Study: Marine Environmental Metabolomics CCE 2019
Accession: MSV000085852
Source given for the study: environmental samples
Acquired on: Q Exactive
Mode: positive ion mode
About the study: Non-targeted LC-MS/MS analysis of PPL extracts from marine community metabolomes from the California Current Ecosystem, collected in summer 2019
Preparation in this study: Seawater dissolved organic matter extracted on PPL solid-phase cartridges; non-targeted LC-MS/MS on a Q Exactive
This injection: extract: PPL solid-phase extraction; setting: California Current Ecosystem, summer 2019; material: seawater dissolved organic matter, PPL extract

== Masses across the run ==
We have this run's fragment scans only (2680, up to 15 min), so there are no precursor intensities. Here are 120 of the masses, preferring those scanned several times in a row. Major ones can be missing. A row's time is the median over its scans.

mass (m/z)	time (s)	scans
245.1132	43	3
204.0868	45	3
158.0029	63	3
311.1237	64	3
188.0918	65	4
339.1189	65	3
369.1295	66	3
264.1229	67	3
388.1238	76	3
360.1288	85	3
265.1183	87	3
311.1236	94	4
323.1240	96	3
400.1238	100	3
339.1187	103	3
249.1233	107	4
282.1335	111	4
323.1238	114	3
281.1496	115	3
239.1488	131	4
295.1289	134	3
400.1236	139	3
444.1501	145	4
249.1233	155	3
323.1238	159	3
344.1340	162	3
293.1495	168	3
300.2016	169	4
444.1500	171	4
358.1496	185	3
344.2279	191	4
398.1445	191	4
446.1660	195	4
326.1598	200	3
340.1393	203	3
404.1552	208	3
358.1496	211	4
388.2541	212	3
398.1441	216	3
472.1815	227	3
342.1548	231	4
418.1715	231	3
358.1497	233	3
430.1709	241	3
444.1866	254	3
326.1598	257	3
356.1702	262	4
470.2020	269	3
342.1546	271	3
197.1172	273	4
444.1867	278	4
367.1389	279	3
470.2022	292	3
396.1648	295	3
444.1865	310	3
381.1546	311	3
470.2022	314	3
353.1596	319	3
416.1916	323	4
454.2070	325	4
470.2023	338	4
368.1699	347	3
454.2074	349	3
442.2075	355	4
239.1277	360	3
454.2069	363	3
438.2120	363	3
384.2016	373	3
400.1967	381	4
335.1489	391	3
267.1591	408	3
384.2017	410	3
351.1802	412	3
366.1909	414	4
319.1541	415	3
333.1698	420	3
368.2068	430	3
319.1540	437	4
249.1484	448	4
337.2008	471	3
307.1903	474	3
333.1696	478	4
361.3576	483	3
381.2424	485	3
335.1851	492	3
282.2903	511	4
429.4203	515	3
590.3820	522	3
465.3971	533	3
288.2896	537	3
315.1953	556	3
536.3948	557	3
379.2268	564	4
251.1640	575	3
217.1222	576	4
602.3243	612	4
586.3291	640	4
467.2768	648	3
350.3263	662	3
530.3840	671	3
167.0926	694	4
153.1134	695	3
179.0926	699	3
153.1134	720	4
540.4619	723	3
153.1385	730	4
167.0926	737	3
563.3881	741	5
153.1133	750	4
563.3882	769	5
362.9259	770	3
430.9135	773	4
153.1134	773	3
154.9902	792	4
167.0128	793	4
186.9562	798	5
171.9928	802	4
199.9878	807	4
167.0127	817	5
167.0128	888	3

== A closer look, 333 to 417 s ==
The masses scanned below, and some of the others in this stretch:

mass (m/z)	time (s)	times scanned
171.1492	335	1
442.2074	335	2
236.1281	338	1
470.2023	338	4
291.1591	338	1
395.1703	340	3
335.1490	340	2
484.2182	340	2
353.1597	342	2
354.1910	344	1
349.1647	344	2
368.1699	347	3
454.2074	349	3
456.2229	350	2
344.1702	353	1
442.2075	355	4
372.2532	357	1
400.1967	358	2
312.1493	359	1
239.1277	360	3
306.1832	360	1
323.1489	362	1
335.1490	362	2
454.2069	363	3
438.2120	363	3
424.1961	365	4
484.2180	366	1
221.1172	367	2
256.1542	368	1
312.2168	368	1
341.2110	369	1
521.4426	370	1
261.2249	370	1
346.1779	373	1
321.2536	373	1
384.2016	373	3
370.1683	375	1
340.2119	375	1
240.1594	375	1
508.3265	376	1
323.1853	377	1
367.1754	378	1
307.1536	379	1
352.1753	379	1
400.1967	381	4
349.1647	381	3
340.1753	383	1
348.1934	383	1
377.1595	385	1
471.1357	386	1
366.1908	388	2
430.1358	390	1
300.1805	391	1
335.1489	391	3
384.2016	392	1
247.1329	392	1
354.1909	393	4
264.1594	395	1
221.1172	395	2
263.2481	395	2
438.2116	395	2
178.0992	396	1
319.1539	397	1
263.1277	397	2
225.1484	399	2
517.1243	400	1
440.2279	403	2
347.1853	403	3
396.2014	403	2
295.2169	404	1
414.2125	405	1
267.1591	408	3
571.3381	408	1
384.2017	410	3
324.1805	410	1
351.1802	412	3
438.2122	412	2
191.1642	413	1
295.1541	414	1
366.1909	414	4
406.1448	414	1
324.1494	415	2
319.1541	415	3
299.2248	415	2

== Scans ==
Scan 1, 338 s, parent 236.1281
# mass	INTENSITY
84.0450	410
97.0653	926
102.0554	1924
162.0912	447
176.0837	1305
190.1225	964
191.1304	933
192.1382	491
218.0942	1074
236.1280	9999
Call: Assigned product ions: 192.1382 C12H18NO+, 190.1225 C12H16NO+, 102.0554 C4H8NO2+, 97.0653 C6H9O+. Ion formula C13H18NO3+; adduct and structure open.

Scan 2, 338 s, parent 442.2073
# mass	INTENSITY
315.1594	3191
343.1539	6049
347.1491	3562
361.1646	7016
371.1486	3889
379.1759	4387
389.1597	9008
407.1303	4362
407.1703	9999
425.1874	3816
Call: Fragment formulas: 407.1703 C21H27O8+, 389.1597 C21H25O7+, 379.1759 C20H27O7+, 361.1646 C20H25O6+, 347.1491 C19H23O6+, 343.1539 C20H23O5+. C21H32NO9+; most likely C21H28O9 as [M+NH4]+. No structure assigned.

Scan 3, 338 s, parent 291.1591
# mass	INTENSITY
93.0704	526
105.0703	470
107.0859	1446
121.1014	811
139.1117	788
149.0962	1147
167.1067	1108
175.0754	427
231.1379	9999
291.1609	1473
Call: Assigned ions: 231.1379 C15H19O2+, 167.1067 C10H15O2+, 149.0962 C10H13O+, 139.1117 C9H15O+, 107.0859 C8H11+, 93.0704 C7H9+. Ion formula C17H23O4+; adduct and structure open.

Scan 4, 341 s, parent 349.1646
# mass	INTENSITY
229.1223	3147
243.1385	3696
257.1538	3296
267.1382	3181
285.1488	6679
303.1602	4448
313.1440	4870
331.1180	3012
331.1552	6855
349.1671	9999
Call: Fragments: 331.1552 C19H23O5+, 313.1440 C19H21O4+, 303.1602 C18H23O4+, 285.1488 C18H21O3+. Precursor ion composition C19H25O6+; no structure assigned.

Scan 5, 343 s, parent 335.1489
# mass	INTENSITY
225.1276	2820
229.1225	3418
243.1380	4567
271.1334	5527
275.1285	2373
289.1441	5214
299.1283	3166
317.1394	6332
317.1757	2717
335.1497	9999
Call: Ion formula C18H23O6+; adduct and structure open.

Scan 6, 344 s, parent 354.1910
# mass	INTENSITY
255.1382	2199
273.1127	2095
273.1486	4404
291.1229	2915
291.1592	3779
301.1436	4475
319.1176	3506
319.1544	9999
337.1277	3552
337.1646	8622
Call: Assigned product ions: 337.1646 C18H25O6+, 319.1544 C18H23O5+. Ion formula C18H28NO6+; adduct and structure open.

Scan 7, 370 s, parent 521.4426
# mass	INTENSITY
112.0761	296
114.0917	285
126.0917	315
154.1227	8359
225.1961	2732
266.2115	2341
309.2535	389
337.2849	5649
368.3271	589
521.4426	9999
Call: Ranked ion formulas (unconfirmed): C30H57N4O3+ 0.43. By mass alone: 154.1227 C9H16NO+.

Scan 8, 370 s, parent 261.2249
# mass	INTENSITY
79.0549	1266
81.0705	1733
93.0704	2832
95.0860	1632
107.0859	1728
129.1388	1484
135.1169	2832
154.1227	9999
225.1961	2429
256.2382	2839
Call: Unassigned.

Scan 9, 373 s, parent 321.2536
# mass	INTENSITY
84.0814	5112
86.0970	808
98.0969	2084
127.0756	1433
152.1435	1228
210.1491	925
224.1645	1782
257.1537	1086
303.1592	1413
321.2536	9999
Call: Ranked ion formulas (unconfirmed): C19H33N2O2+ 0.52. Under C19H33N2O2+: fragments: 98.0969 C6H12N+, 84.0814 C5H10N+.

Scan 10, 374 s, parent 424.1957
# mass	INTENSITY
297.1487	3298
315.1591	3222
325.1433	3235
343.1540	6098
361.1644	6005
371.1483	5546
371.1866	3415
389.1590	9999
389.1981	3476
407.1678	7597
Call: Peaks explained: 361.1644 C20H25O6+, 343.1540 C20H23O5+, 297.1487 C19H21O3+. C21H30NO8+; most likely C21H26O8 as [M+NH4]+. No structure assigned.

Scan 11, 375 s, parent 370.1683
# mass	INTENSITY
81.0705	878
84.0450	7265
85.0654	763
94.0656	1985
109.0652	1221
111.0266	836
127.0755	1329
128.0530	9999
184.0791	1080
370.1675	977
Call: Fragment formulas: 128.0530 C6H10NS+, 94.0656 C6H8N+, 84.0450 C4H6NO+. C18H28NO5S+; most likely C18H27NO5S as [M+H]+. No structure assigned.

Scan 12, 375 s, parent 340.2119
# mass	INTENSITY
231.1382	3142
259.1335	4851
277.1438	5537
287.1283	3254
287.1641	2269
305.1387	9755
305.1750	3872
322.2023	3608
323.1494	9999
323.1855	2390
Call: Assigned ions: 277.1438 C16H21O4+, 259.1335 C16H19O3+. Tentative composition C18H30NO5+.

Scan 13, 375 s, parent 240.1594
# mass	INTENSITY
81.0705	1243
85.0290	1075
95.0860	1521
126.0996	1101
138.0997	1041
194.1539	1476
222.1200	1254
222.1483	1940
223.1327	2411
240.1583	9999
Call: Losses from the precursor: NH3 to 223.1327, CH2O2 to 194.1539. By mass alone: 95.0860 C7H11+, 85.0290 C4H5O2+, 81.0705 C6H9+.

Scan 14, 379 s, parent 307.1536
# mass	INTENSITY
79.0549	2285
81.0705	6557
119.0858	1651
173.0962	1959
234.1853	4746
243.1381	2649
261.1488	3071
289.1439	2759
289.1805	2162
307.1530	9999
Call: Losses from the precursor: H2O to 289.1439, CH2O2 to 261.1488, CH2O2 + H2O to 243.1381. By mass alone: 173.0962 C12H13O+, 119.0858 C9H11+, 81.0705 C6H9+, 79.0549 C6H7+.

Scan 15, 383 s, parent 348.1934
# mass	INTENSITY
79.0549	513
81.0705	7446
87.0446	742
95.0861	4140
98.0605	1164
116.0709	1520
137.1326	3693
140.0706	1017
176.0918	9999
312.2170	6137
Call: Losses from the precursor: HCl to 312.2170. By mass alone: 137.1326 C10H17+, 116.0709 C5H10NO2+, 98.0605 C5H8NO+, 95.0861 C7H11+, 81.0705 C6H9+.

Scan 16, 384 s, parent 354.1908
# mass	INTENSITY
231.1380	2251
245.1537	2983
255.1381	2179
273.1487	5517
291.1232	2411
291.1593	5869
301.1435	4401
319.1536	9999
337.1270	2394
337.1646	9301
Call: Assigned product ions: 337.1646 C18H25O6+, 301.1435 C18H21O4+, 291.1593 C17H23O4+, 273.1487 C17H21O3+. C18H28NO6+; most likely C18H24O6 as [M+NH4]+. No structure assigned.

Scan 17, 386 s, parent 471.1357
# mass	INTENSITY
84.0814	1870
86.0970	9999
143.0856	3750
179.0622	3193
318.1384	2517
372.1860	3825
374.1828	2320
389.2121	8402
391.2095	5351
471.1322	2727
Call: By mass alone: 143.0856 C11H11+, 86.0970 C5H12N+, 84.0814 C5H10N+. Commonly read as 86.0970 (leucine or isoleucine immonium), 84.0814 (lysine or pipecolate immonium), though other structures fit.

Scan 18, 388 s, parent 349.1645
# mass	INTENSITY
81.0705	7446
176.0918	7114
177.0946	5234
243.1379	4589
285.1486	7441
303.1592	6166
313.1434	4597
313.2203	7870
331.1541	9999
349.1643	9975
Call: Fragment formulas: 331.1541 C19H23O5+, 303.1592 C18H23O4+, 285.1486 C18H21O3+, 81.0705 C6H9+. C19H25O6+; most likely C19H24O6 as [M+H]+. No structure assigned.

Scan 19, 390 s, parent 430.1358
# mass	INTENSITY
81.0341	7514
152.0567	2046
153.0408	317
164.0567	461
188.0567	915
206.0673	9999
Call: By mass alone: 81.0341 C5H5O+.

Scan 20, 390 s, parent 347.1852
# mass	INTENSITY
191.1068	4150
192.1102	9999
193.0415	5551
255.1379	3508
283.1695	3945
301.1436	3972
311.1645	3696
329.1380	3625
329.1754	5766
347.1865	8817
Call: Fragment formulas: 329.1754 C20H25O4+, 301.1436 C18H21O4+, 283.1695 C19H23O2+, 191.1068 C12H15O2+. Ion formula C20H27O5+; adduct and structure open.

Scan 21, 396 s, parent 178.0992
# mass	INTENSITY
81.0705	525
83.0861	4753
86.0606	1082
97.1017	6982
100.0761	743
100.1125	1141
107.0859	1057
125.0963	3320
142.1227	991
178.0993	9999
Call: Fragments: 100.1125 C6H14N+, 97.1017 C7H13+, 83.0861 C6H11+. [M+H]+ of C8H16ClNO; best candidate, uncertain: 8-chlorooctanamide, NC(=O)CCCCCCCCl. Class: Fatty Acyls.
Possible structures for C8H16ClNO [M+H]+ (probability):
64% 8-chlorooctanamide, NC(=O)CCCCCCCCl
36% something else

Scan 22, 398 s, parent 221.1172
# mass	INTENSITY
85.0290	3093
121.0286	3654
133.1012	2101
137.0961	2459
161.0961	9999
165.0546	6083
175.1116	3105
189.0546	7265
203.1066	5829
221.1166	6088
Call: Peaks explained: 165.0546 C9H9O3+, 161.0961 C11H13O+. C13H17O3+; most likely C13H16O3 as [M+H]+. No structure assigned.

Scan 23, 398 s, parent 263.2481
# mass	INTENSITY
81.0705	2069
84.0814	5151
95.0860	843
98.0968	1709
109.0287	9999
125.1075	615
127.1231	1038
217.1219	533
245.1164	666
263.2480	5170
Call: Ion formula C17H31N2+; adduct and structure open. A better scan would help confirm this.

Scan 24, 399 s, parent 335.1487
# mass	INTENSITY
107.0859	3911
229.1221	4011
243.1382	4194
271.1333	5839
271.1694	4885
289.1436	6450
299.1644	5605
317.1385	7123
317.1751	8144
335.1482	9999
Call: Fragment formulas: 317.1385 C18H21O5+, 289.1436 C17H21O4+, 271.1333 C17H19O3+, 243.1382 C16H19O2+. C18H23O6+; most likely C18H22O6 as [M+H]+. No structure assigned.

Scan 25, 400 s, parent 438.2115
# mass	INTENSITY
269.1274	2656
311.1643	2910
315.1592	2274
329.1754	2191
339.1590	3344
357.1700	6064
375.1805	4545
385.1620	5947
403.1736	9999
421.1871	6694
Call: Fragment formulas: 421.1871 C22H29O8+, 375.1805 C21H27O6+, 357.1700 C21H25O5+. Ion formula C22H32NO8+; adduct and structure open.

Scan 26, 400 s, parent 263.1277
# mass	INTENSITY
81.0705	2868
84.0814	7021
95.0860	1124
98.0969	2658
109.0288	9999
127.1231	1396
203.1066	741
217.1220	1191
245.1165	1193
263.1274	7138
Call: Losses from the precursor: CH2O2 to 217.1220. By mass alone: 127.1231 C7H15N2+, 109.0288 C6H5O2+, 98.0969 C6H12N+, 84.0814 C5H10N+, 81.0705 C6H9+. Commonly read as 84.0814 (lysine or pipecolate immonium), though other structures fit.

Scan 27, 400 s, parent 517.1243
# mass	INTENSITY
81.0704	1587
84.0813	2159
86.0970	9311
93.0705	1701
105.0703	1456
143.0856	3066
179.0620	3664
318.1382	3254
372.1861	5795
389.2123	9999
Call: By mass alone: 143.0856 C11H11+, 93.0705 C7H9+, 86.0970 C5H12N+, 84.0813 C5H10N+, 81.0704 C6H9+. Commonly read as 86.0970 (leucine or isoleucine immonium), 84.0813 (lysine or pipecolate immonium), though other structures fit.

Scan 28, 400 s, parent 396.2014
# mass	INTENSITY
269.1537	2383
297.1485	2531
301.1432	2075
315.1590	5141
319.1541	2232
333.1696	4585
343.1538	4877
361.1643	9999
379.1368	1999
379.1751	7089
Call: Assigned product ions: 379.1751 C20H27O7+, 333.1696 C19H25O5+, 319.1541 C18H23O5+, 315.1590 C19H23O4+, 297.1485 C19H21O3+, 269.1537 C18H21O2+. C20H30NO7+; most likely C20H26O7 as [M+NH4]+. No structure assigned.

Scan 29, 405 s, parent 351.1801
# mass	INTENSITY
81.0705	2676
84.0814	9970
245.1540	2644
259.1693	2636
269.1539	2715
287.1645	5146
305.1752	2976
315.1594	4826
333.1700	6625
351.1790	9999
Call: Losses from the precursor: H2O to 333.1700, 2 H2O to 315.1594, CH2O2 to 305.1752, CH2O2 + H2O to 287.1645. By mass alone: 84.0814 C5H10N+, 81.0705 C6H9+. Commonly read as 84.0814 (lysine or pipecolate immonium), though other structures fit.

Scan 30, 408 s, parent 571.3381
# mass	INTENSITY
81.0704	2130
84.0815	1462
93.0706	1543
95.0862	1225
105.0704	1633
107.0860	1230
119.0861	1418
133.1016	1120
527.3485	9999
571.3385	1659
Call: C32H47N2O7+; most likely C32H46N2O7 as [M+H]+. No structure assigned. A better scan would help confirm this.

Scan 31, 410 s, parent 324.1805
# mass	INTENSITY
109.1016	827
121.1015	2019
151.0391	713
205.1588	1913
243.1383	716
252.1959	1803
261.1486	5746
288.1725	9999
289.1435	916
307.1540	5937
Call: Fragment formulas: 307.1540 C17H23O5+, 261.1486 C16H21O3+. C17H26NO5+; most likely C17H22O5 as [M+NH4]+. No structure assigned.

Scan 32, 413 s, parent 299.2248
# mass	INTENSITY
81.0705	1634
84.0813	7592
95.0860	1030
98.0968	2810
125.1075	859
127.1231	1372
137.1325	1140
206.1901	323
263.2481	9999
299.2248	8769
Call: Ranked ion formulas (unconfirmed): C17H32ClN2+ 0.09. Losses from the precursor: HCl to 263.2481. By mass alone: 137.1325 C10H17+, 127.1231 C7H15N2+, 98.0968 C6H12N+, 84.0813 C5H10N+, 81.0705 C6H9+. Commonly read as 84.0813 (lysine or pipecolate immonium), though other structures fit.

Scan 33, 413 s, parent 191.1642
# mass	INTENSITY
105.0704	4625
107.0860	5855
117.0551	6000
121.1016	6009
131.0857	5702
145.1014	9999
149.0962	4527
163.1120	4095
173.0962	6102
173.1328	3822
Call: C10H23O3+; most likely C10H22O3 as [M+H]+. No structure assigned.

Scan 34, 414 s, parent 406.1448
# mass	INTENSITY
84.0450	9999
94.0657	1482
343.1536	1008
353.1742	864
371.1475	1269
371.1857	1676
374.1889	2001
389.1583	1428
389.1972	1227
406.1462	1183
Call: Ranked ion formulas (unconfirmed): C24H21FNO4+ 0.10. By mass alone: 94.0657 C6H8N+, 84.0450 C4H6NO+. Commonly read as 84.0450 (glutamate or glutamine fragment), though other structures fit.

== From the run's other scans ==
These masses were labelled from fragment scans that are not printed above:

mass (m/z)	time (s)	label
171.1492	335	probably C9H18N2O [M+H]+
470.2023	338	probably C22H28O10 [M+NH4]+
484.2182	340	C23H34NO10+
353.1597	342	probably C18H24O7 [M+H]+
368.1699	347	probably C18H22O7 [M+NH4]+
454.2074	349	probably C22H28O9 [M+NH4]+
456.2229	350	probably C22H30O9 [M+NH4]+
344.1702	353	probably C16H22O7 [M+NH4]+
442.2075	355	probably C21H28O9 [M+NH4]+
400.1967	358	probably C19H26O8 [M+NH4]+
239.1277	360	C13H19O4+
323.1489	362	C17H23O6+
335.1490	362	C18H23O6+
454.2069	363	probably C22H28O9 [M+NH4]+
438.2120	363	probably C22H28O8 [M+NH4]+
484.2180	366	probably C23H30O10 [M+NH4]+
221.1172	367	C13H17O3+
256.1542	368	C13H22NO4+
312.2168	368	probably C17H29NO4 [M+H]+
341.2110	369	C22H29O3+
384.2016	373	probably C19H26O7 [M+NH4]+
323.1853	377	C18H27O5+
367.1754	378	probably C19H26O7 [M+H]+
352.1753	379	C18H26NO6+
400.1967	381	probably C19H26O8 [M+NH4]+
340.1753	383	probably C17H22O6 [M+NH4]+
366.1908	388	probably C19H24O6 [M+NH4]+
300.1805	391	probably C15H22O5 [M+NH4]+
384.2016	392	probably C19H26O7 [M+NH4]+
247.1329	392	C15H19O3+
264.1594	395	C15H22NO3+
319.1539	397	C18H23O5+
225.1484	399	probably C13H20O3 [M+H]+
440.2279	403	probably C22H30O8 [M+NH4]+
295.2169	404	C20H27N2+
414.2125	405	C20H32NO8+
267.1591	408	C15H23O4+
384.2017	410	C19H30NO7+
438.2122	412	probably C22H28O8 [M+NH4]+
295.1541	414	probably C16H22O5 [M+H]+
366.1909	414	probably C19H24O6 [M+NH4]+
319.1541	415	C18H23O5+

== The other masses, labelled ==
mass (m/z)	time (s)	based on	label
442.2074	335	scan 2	probably C21H28O9 [M+NH4]+
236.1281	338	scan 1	C13H18NO3+
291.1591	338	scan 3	C17H23O4+
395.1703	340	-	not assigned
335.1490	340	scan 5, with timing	probably [M+H-H2O]+ of the molecule that gives 353.1597 (C18H24O7)
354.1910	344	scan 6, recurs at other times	C18H28NO6+ (perhaps background, or a peak's tail)
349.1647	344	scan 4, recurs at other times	C19H25O6+ (perhaps background, or a peak's tail)
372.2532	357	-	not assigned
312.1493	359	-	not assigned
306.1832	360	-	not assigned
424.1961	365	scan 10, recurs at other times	probably C21H26O8 [M+NH4]+ (perhaps background, or a peak's tail)
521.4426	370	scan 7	not assigned
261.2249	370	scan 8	not assigned
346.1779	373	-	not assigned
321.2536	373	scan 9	not assigned
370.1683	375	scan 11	probably C18H27NO5S [M+H]+
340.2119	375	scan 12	tentatively C18H30NO5+
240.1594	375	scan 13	not assigned
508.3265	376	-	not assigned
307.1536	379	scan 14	not assigned
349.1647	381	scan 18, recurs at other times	probably C19H24O6 [M+H]+ (perhaps background, or a peak's tail)
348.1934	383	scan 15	not assigned
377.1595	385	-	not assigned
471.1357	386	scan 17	not assigned
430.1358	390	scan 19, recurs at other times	not assigned (perhaps background, or a peak's tail)
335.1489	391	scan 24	probably C18H22O6 [M+H]+
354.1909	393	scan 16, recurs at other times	probably C18H24O6 [M+NH4]+ (perhaps background, or a peak's tail)
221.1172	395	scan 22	probably C13H16O3 [M+H]+
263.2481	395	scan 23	probably C17H31N2+
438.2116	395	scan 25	C22H32NO8+
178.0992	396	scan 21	tentatively 8-chlorooctanamide, C8H16ClNO [M+H]+
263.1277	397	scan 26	not assigned
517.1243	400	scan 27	not assigned
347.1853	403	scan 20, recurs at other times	C20H27O5+ (perhaps background, or a peak's tail)
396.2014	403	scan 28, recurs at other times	probably C20H26O7 [M+NH4]+ (perhaps background, or a peak's tail)
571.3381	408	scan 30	probably C32H46N2O7 [M+H]+
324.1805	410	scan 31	probably C17H22O5 [M+NH4]+
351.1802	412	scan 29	not assigned
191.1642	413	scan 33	probably C10H22O3 [M+H]+
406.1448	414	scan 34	not assigned
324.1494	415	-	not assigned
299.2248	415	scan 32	not assigned

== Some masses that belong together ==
- At 342 s, 2 masses probably come from one molecule, C18H24O7: 353.1597 [M+H]+ and 335.1490 [M+H-H2O]+.